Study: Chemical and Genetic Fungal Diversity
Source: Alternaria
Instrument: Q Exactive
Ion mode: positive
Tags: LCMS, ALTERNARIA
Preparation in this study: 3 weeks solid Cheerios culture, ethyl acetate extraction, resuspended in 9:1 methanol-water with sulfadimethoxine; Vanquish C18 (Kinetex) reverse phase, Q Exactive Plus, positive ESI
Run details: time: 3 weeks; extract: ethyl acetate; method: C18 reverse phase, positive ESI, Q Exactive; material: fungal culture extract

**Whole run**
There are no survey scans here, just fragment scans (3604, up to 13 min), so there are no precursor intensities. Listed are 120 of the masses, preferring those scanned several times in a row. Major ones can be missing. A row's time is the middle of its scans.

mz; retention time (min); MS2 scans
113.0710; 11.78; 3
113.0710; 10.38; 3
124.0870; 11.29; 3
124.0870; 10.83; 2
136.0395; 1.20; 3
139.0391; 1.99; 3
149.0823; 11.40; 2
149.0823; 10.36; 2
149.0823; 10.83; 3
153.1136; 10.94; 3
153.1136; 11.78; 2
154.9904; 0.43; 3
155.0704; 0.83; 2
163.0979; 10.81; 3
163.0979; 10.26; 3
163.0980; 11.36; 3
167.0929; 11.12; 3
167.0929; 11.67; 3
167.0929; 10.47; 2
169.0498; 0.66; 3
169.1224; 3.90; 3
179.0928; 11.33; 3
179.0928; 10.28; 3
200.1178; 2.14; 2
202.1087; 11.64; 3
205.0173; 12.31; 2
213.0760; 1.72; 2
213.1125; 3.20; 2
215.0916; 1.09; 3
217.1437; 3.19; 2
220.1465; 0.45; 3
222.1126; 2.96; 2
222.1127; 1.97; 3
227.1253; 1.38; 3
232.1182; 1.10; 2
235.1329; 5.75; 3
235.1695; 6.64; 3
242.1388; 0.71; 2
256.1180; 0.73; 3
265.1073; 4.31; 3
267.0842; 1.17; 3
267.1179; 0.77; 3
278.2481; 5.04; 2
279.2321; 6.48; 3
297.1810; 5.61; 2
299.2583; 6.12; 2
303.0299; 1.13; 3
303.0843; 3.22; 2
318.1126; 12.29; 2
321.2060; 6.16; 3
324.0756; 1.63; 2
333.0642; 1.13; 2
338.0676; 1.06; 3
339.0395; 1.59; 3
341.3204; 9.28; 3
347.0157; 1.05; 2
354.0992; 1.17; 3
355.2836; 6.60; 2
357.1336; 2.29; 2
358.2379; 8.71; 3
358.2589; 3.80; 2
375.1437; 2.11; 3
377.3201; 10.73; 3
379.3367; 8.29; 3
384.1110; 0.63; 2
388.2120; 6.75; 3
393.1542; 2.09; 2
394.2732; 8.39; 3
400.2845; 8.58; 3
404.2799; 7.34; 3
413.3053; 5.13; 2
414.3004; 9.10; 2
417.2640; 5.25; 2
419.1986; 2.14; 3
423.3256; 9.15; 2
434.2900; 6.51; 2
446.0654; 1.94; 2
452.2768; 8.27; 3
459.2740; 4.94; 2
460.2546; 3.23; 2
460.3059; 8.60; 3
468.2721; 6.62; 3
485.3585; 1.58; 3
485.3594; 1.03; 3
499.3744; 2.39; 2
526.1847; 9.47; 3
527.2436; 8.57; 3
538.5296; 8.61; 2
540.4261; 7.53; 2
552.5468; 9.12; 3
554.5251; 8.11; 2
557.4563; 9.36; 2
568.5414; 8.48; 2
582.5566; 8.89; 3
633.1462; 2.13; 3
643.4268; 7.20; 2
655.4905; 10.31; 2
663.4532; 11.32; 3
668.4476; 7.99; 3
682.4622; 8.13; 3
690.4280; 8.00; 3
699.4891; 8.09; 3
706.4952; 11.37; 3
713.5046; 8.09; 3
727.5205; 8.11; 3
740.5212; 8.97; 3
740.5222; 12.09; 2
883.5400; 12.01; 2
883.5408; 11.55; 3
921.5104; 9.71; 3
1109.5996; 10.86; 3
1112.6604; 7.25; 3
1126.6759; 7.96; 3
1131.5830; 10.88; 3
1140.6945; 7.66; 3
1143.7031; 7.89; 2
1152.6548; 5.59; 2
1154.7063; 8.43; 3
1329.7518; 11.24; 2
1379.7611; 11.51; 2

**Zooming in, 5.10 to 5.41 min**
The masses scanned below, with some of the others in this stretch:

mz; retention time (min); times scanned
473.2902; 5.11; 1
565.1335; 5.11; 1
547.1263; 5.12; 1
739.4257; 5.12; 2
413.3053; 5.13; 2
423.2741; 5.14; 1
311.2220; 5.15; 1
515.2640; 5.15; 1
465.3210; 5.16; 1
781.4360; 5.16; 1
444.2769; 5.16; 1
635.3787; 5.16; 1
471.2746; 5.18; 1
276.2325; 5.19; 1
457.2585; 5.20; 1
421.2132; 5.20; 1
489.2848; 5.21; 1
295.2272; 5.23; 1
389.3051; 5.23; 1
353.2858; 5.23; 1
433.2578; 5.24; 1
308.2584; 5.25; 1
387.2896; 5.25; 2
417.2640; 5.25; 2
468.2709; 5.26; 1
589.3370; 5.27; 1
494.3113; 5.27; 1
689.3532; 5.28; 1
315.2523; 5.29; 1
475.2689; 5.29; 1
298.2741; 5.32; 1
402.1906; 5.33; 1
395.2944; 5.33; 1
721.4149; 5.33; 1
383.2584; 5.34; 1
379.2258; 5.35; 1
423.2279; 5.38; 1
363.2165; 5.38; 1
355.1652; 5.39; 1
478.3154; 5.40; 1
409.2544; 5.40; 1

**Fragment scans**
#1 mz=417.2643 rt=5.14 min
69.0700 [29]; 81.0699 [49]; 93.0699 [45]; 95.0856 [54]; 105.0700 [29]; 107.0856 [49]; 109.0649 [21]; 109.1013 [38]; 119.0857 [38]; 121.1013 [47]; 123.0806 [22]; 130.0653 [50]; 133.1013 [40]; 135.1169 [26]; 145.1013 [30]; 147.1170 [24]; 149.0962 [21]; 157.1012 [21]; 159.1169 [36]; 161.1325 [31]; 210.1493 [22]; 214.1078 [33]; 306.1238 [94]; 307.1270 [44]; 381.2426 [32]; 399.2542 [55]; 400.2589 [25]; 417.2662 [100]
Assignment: Composition C25H37O5+; not identified further. This scan alone may not settle the call. Estimated probability 0.94.
Peaks:
69.0700: C5H9+
81.0699: C6H9+
93.0699: C7H9+
95.0856: C7H11+
105.0700: C8H9+
107.0856: C8H11+
109.0649: C7H9O+
109.1013: C8H13+
119.0857: C9H11+
123.0806: C8H11O+
133.1013: C10H13+
135.1169: C10H15+
145.1013: C11H13+
147.1170: C11H15+
149.0962: C10H13O+
157.1012: C12H13+
159.1169: C12H15+
161.1325: C12H17+
381.2426: C25H33O3+ (2 H2O lost)
399.2542: C25H35O4+ (H2O lost)
417.2662: precursor

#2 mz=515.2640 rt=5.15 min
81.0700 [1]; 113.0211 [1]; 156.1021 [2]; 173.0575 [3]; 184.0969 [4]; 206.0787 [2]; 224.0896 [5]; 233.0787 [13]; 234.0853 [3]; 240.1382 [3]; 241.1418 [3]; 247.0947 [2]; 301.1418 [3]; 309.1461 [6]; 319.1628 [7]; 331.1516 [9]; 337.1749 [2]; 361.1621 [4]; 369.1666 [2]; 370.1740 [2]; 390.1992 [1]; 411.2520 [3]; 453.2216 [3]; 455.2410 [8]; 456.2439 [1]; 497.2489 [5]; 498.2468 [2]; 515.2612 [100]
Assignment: Likely formula C27H40O8 ([M+Na]+, ion C27H40NaO8+). Estimated probability 0.74.
Peaks:
81.0700: C6H9+
113.0211: C3H6NaO3+
173.0575: C9H10NaO2+
233.0787: C11H14NaO4+
241.1418: C11H22NaO4+
247.0947: C12H16NaO4+
301.1418: C16H22NaO4+
309.1461: C18H22NaO3+
331.1516: C17H24NaO5+
361.1621: C18H26NaO6+
369.1666: C20H26NaO5+
370.1740: C20H27NaO5+•
455.2410: C25H36NaO6+ (C2H4O2 lost)
515.2612: precursor

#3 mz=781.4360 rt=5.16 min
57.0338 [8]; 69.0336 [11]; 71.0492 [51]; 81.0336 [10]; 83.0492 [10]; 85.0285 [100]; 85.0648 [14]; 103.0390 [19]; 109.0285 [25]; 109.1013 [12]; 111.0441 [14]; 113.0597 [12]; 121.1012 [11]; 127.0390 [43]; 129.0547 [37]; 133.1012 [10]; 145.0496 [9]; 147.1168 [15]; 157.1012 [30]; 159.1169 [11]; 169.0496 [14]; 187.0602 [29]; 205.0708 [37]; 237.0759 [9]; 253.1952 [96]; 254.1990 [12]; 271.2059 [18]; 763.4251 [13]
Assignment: Likely formula C41H64O14 ([M+H]+, ion C41H65O14+). Estimated probability 0.81. Class: Steroids and steroid derivatives.
Peaks:
57.0338: C3H5O+
69.0336: C4H5O+
71.0492: C4H7O+
81.0336: C5H5O+
83.0492: C5H7O+
85.0285: C4H5O2+
85.0648: C5H9O+
103.0390: C4H7O3+
109.0285: C6H5O2+
109.1013: C8H13+
111.0441: C6H7O2+
113.0597: C6H9O2+
127.0390: C6H7O3+
129.0547: C6H9O3+
133.1012: C10H13+
145.0496: C6H9O4+
147.1168: C11H15+
157.1012: C12H13+
159.1169: C12H15+
169.0496: C8H9O4+
187.0602: C8H11O5+
205.0708: C8H13O6+
237.0759: C12H13O5+
253.1952: C19H25+
271.2059: C19H27O+
763.4251: C41H63O13+ (H2O lost)

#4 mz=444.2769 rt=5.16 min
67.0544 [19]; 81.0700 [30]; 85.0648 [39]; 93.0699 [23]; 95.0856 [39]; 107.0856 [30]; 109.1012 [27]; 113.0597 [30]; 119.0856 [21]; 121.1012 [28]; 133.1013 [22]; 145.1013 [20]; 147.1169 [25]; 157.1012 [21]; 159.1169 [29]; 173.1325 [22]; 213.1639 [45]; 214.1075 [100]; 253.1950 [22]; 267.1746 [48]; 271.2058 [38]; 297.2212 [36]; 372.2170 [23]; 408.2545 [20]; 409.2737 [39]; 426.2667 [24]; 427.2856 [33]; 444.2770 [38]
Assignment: Neutral losses: H2O to 426.2667. Small ions: 173.1325 C13H17+, 159.1169 C12H15+, 157.1012 C12H13+, 147.1169 C11H15+, 145.1013 C11H13+, 133.1013 C10H13+, 119.0856 C9H11+, 113.0597 C6H9O2+, 109.1012 C8H13+, 107.0856 C8H11+, 95.0856 C7H11+, 93.0699 C7H9+, 85.0648 C5H9O+, 81.0700 C6H9+, 67.0544 C5H7+. No confident formula. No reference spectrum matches.

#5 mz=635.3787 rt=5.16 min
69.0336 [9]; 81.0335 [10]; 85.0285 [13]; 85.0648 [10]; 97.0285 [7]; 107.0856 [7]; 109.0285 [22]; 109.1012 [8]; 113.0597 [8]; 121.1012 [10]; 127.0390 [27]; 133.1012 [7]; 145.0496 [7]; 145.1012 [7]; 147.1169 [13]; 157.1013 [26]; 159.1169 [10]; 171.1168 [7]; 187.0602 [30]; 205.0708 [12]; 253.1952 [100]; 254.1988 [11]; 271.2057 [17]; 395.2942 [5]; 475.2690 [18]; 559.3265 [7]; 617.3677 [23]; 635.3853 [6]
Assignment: Likely formula C35H54O10 ([M+H]+, ion C35H55O10+). Estimated probability 0.98. Class: Steroids and steroid derivatives.
Peaks:
69.0336: C4H5O+
81.0335: C5H5O+
85.0285: C4H5O2+
85.0648: C5H9O+
97.0285: C5H5O2+
107.0856: C8H11+
109.0285: C6H5O2+
109.1012: C8H13+
113.0597: C6H9O2+
127.0390: C6H7O3+
133.1012: C10H13+
145.0496: C6H9O4+
145.1012: C11H13+
147.1169: C11H15+
157.1013: C12H13+
159.1169: C12H15+
171.1168: C13H15+
187.0602: C8H11O5+
205.0708: C8H13O6+
253.1952: C19H25+
271.2057: C19H27O+
395.2942: C27H39O2+
475.2690: C27H39O7+
559.3265: C32H47O8+ (C3H8O2 lost)
617.3677: C35H53O9+ (H2O lost)
635.3853: precursor

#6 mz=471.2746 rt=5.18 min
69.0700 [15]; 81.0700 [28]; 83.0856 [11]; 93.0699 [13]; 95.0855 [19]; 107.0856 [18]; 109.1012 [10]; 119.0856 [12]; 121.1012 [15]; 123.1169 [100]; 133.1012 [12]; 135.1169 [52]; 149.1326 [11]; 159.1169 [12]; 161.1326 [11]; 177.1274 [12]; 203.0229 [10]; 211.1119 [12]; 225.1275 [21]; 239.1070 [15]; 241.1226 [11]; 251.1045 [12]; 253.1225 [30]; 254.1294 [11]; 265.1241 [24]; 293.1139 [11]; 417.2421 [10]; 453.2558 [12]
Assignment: Best ion formula, uncertain: C28H39O6+. Estimated probability 0.81.
Peaks:
69.0700: C5H9+
81.0700: C6H9+
83.0856: C6H11+
93.0699: C7H9+
95.0855: C7H11+
107.0856: C8H11+
109.1012: C8H13+
119.0856: C9H11+
123.1169: C9H15+
133.1012: C10H13+
135.1169: C10H15+
149.1326: C11H17+
159.1169: C12H15+
161.1326: C12H17+
177.1274: C12H17O+
211.1119: C15H15O+
225.1275: C16H17O+
239.1070: C16H15O2+
241.1226: C16H17O2+
253.1225: C17H17O2+
254.1294: C17H18O2+•
417.2421: C28H33O3+ (3 H2O lost)

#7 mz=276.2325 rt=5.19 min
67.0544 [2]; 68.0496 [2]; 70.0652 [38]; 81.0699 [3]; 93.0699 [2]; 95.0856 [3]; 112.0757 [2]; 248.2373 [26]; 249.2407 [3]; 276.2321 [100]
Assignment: Composition C18H30NO+; not identified further. Estimated probability 0.96.
Peaks:
67.0544: C5H7+
68.0496: C4H6N+
70.0652: C4H8N+
81.0699: C6H9+
93.0699: C7H9+
95.0856: C7H11+
112.0757: C6H10NO+
248.2373: C17H30N+ (CO lost)
276.2321: precursor

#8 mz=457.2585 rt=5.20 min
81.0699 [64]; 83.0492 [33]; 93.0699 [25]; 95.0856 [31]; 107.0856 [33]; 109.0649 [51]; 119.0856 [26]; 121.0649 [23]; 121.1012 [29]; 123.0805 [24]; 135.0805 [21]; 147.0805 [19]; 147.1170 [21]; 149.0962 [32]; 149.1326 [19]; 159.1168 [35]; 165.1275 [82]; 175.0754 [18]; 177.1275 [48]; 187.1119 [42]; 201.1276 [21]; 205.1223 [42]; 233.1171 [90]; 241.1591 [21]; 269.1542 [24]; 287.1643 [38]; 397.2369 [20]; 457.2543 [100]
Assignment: Neutral losses: C2H4O2 to 397.2369. Formula candidates: C27H37O6+, score 0.85. Assuming C27H37O6+: peaks explained: 397.2369 C25H33O4+, 287.1643 C18H23O3+, 269.1542 C18H21O2+, 241.1591 C17H21O+, 233.1171 C14H17O3+, 205.1223 C13H17O2+, 201.1276 C14H17O+, 187.1119 C13H15O+, 177.1275 C12H17O+, 175.0754 C11H11O2+, 165.1275 C11H17O+, 159.1168 C12H15+, 149.1326 C11H17+, 149.0962 C10H13O+, 147.1170 C11H15+, 147.0805 C10H11O+, 135.0805 C9H11O+, 123.0805 C8H11O+, 121.0649 C8H9O+, 119.0856 C9H11+, 109.0649 C7H9O+, 107.0856 C8H11+, 95.0856 C7H11+, 93.0699 C7H9+, 83.0492 C5H7O+, 81.0699 C6H9+. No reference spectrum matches.

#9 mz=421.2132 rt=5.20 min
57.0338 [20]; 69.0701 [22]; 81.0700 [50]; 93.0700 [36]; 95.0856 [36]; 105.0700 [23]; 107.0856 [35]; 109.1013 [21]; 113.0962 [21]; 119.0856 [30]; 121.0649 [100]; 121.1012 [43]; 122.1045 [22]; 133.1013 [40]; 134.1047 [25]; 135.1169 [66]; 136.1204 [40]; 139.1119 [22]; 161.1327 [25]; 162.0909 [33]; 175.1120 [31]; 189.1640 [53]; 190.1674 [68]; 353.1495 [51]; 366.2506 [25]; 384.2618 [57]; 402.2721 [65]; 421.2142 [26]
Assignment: Neutral losses: C5H8 to 353.1495. Formula candidates: C22H30FN2O5+, score 0.83; C25H29N2O4+, score 0.15. Assuming C22H30FN2O5+: fragments: 353.1495 C17H22FN2O5+, 189.1640 C14H21+, 175.1120 C12H15O+, 162.0909 C10H12NO+, 161.1327 C12H17+, 139.1119 C9H15O+, 135.1169 C10H15+, 133.1013 C10H13+, 121.0649 C8H9O+, 119.0856 C9H11+, 113.0962 C7H13O+, 109.1013 C8H13+, 107.0856 C8H11+, 105.0700 C8H9+, 95.0856 C7H11+, 93.0700 C7H9+, 81.0700 C6H9+, 69.0701 C5H9+, 57.0338 C3H5O+. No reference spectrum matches.

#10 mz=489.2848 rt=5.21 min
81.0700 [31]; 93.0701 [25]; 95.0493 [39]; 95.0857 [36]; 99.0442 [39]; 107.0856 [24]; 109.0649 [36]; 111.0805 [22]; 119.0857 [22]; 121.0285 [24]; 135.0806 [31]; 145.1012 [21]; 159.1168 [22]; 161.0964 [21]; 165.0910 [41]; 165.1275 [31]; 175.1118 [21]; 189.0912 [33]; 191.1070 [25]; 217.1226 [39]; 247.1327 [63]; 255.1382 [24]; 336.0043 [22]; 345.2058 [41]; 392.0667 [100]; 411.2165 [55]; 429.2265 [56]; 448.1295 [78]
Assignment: Composition C28H41O7+; not identified further. This scan alone may not settle the call. Estimated probability 0.97.
Peaks:
81.0700: C6H9+
93.0701: C7H9+
95.0493: C6H7O+
95.0857: C7H11+
99.0442: C5H7O2+
107.0856: C8H11+
109.0649: C7H9O+
111.0805: C7H11O+
119.0857: C9H11+
121.0285: C7H5O2+
135.0806: C9H11O+
145.1012: C11H13+
159.1168: C12H15+
161.0964: C11H13O+
165.0910: C10H13O2+
165.1275: C11H17O+
175.1118: C12H15O+
189.0912: C12H13O2+
191.1070: C12H15O2+
217.1226: C14H17O2+
247.1327: C15H19O3+
255.1382: C17H19O2+
345.2058: C21H29O4+
411.2165: C25H31O5+
429.2265: C25H33O6+ (C3H8O lost)

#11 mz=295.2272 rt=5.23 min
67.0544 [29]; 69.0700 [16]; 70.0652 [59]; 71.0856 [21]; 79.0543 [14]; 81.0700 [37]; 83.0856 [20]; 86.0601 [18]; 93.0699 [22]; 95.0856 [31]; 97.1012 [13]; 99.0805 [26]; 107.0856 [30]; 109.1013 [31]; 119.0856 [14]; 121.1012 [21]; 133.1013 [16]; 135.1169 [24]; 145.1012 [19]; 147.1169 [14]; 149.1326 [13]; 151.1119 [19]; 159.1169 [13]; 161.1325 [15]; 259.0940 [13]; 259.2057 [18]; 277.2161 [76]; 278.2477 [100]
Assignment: Neutral losses: H2O to 277.2161, 2 H2O to 259.2057. Small ions: 161.1325 C12H17+, 151.1119 C10H15O+, 149.1326 C11H17+, 147.1169 C11H15+, 135.1169 C10H15+, 133.1013 C10H13+, 119.0856 C9H11+, 109.1013 C8H13+, 107.0856 C8H11+, 99.0805 C6H11O+, 97.1012 C7H13+, 95.0856 C7H11+, 93.0699 C7H9+, 86.0601 C4H8NO+, 83.0856 C6H11+, 81.0700 C6H9+, 79.0543 C6H7+, 71.0856 C5H11+, 70.0652 C4H8N+, 69.0700 C5H9+, 67.0544 C5H7+. Often a marker: 70.0652 (proline immonium); isomers are possible. No confident formula. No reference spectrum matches.

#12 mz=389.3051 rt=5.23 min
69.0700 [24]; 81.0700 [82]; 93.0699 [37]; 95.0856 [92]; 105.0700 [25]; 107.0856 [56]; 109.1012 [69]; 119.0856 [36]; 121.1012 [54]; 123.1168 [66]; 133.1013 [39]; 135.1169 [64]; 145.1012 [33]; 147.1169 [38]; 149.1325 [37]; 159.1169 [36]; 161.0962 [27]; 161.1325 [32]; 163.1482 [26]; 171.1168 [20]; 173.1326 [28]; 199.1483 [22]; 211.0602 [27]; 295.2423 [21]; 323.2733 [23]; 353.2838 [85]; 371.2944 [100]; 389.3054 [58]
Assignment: Composition C25H41O3+; not identified further. Estimated probability 1.00.
Peaks:
69.0700: C5H9+
81.0700: C6H9+
93.0699: C7H9+
95.0856: C7H11+
105.0700: C8H9+
107.0856: C8H11+
109.1012: C8H13+
119.0856: C9H11+
123.1168: C9H15+
133.1013: C10H13+
135.1169: C10H15+
145.1012: C11H13+
147.1169: C11H15+
149.1325: C11H17+
159.1169: C12H15+
161.0962: C11H13O+
161.1325: C12H17+
163.1482: C12H19+
171.1168: C13H15+
173.1326: C13H17+
199.1483: C15H19+
295.2423: C22H31+
323.2733: C24H35+
353.2838: C25H37O+ (2 H2O lost)
371.2944: C25H39O2+ (H2O lost)
389.3054: precursor

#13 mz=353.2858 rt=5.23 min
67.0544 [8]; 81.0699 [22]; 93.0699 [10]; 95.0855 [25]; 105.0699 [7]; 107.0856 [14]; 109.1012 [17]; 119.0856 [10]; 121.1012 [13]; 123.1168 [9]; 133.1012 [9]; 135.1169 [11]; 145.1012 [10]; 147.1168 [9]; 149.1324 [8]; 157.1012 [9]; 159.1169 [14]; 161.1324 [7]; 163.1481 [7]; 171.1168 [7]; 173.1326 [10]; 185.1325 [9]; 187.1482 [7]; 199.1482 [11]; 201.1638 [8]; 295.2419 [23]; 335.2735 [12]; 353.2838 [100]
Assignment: Best ion formula, uncertain: C25H37O+. Another ion of the same compound would help confirm this. Estimated probability 0.72.
Peaks:
67.0544: C5H7+
81.0699: C6H9+
93.0699: C7H9+
95.0855: C7H11+
105.0699: C8H9+
107.0856: C8H11+
109.1012: C8H13+
119.0856: C9H11+
123.1168: C9H15+
133.1012: C10H13+
135.1169: C10H15+
145.1012: C11H13+
147.1168: C11H15+
149.1324: C11H17+
157.1012: C12H13+
159.1169: C12H15+
161.1324: C12H17+
163.1481: C12H19+
171.1168: C13H15+
173.1326: C13H17+
185.1325: C14H17+
187.1482: C14H19+
199.1482: C15H19+
201.1638: C15H21+
295.2419: C22H31+ (C3H6O lost)
335.2735: C25H35+ (H2O lost)
353.2838: precursor

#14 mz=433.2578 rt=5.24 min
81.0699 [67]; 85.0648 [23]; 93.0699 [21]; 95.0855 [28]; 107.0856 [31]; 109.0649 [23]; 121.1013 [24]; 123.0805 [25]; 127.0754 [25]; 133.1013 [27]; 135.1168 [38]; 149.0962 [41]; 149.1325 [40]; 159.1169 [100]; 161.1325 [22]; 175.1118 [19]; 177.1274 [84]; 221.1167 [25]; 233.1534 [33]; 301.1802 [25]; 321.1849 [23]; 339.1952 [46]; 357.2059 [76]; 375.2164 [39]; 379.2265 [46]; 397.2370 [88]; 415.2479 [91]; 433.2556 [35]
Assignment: Composition C25H37O6+; not identified further. Estimated probability 1.00.
Peaks:
81.0699: C6H9+
85.0648: C5H9O+
93.0699: C7H9+
95.0855: C7H11+
107.0856: C8H11+
109.0649: C7H9O+
123.0805: C8H11O+
127.0754: C7H11O2+
133.1013: C10H13+
135.1168: C10H15+
149.0962: C10H13O+
149.1325: C11H17+
159.1169: C12H15+
161.1325: C12H17+
175.1118: C12H15O+
177.1274: C12H17O+
221.1167: C13H17O3+
233.1534: C15H21O2+
301.1802: C19H25O3+
321.1849: C22H25O2+
339.1952: C22H27O3+
357.2059: C22H29O4+ (C3H8O2 lost)
375.2164: C22H31O5+ (C3H6O lost)
379.2265: C25H31O3+ (3 H2O lost)
397.2370: C25H33O4+ (2 H2O lost)
415.2479: C25H35O5+ (H2O lost)
433.2556: precursor

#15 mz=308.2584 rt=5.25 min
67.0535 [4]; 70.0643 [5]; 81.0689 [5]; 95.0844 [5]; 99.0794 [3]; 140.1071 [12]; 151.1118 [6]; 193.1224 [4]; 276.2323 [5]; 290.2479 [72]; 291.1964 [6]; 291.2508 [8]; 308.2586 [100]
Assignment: Neutral losses: H2O to 290.2479. Formula candidates: C19H34NO2+, score 0.93. Top candidate: [M+H]+ of C19H33NO2. Assuming C19H34NO2+: fragment formulas: 290.2479 C19H32NO+, 276.2323 C18H30NO+, 193.1224 C12H17O2+, 151.1118 C10H15O+, 140.1071 C8H14NO+, 70.0643 C4H8N+, 67.0535 C5H7+. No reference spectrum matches.

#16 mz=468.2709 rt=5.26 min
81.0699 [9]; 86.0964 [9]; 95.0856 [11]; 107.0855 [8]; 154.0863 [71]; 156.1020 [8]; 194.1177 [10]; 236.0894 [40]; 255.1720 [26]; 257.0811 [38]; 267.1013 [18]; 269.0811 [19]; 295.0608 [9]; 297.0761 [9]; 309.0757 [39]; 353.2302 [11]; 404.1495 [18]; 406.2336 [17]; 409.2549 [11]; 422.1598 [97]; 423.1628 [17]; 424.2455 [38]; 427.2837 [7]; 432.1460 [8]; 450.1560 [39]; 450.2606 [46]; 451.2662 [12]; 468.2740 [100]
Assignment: Likely formula C26H39NO5 ([M+Na]+, ion C26H39NNaO5+). This scan alone may not settle the call. Estimated probability 0.84.
Peaks:
81.0699: C6H9+
86.0964: C5H12N+
95.0856: C7H11+
107.0855: C8H11+
154.0863: C8H12NO2+
156.1020: C8H14NO2+
194.1177: C11H16NO2+
236.0894: C10H15NNaO4+
255.1720: C16H24NaO+
257.0811: C15H13O4+
353.2302: C18H34NaO5+
424.2455: C24H35NNaO4+ (C2H4O lost)
450.2606: C26H37NNaO4+ (H2O lost)
468.2740: precursor

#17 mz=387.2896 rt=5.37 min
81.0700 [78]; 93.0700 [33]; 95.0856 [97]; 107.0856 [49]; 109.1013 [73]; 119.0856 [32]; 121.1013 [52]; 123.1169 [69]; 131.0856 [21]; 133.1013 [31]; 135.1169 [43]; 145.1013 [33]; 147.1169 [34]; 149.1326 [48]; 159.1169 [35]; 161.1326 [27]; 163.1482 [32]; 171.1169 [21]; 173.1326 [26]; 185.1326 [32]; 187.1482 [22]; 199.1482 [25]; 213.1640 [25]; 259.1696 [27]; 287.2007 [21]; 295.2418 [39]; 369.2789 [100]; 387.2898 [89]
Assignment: Composition C25H39O3+; not identified further. Estimated probability 1.00. Class: Prenol lipids.
Peaks:
81.0700: C6H9+
93.0700: C7H9+
95.0856: C7H11+
107.0856: C8H11+
109.1013: C8H13+
119.0856: C9H11+
123.1169: C9H15+
131.0856: C10H11+
133.1013: C10H13+
135.1169: C10H15+
145.1013: C11H13+
147.1169: C11H15+
149.1326: C11H17+
159.1169: C12H15+
161.1326: C12H17+
163.1482: C12H19+
171.1169: C13H15+
173.1326: C13H17+
185.1326: C14H17+
187.1482: C14H19+
199.1482: C15H19+
213.1640: C16H21+
259.1696: C17H23O2+
287.2007: C19H27O2+
295.2418: C22H31+ (C3H8O3 lost)
369.2789: C25H37O2+ (H2O lost)
387.2898: precursor

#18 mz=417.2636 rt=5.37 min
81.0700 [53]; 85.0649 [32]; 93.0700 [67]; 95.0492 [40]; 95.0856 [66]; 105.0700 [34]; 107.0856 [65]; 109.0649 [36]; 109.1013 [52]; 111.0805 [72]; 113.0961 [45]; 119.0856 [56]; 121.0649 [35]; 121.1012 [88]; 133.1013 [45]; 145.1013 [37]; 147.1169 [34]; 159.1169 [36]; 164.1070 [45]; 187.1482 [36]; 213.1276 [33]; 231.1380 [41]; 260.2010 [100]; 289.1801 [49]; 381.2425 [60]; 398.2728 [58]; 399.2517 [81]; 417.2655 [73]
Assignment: Composition C25H37O5+; not identified further. Estimated probability 0.97.
Peaks:
81.0700: C6H9+
85.0649: C5H9O+
93.0700: C7H9+
95.0492: C6H7O+
95.0856: C7H11+
105.0700: C8H9+
107.0856: C8H11+
109.0649: C7H9O+
109.1013: C8H13+
111.0805: C7H11O+
113.0961: C7H13O+
119.0856: C9H11+
121.0649: C8H9O+
133.1013: C10H13+
145.1013: C11H13+
147.1169: C11H15+
159.1169: C12H15+
187.1482: C14H19+
213.1276: C15H17O+
231.1380: C15H19O2+
289.1801: C18H25O3+
381.2425: C25H33O3+ (2 H2O lost)
399.2517: C25H35O4+ (H2O lost)
417.2655: precursor

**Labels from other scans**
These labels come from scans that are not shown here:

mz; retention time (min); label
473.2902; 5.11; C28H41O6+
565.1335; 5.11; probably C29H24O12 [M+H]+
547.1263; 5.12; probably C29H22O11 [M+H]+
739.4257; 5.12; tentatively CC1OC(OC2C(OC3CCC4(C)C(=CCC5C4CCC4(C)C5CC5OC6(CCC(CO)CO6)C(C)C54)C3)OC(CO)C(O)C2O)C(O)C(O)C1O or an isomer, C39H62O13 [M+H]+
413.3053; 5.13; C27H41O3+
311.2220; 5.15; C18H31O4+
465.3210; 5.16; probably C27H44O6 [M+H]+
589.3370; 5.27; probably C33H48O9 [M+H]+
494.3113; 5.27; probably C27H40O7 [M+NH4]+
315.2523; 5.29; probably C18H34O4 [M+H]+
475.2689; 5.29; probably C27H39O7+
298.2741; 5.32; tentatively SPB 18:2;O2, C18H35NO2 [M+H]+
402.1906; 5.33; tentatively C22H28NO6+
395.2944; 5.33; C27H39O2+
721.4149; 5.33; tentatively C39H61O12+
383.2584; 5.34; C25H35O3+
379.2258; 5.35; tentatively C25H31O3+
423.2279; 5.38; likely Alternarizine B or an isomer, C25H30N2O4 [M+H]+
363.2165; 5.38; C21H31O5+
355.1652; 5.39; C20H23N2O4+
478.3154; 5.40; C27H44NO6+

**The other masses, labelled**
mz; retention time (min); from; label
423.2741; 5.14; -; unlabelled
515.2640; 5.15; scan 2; probably C27H40O8 [M+Na]+
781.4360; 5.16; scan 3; probably C41H64O14 [M+H]+
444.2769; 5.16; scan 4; unlabelled
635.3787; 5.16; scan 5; probably C35H54O10 [M+H]+
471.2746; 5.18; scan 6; tentatively C28H39O6+
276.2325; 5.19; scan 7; C18H30NO+
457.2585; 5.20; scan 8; unlabelled
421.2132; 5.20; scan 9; unlabelled
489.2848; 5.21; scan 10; probably C28H41O7+
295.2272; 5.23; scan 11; unlabelled
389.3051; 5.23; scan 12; C25H41O3+
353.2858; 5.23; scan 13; tentatively C25H37O+
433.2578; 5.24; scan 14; C25H37O6+
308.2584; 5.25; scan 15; unlabelled
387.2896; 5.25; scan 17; C25H39O3+
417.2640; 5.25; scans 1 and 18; probably C25H37O5+
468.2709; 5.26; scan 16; probably C26H39NO5 [M+Na]+
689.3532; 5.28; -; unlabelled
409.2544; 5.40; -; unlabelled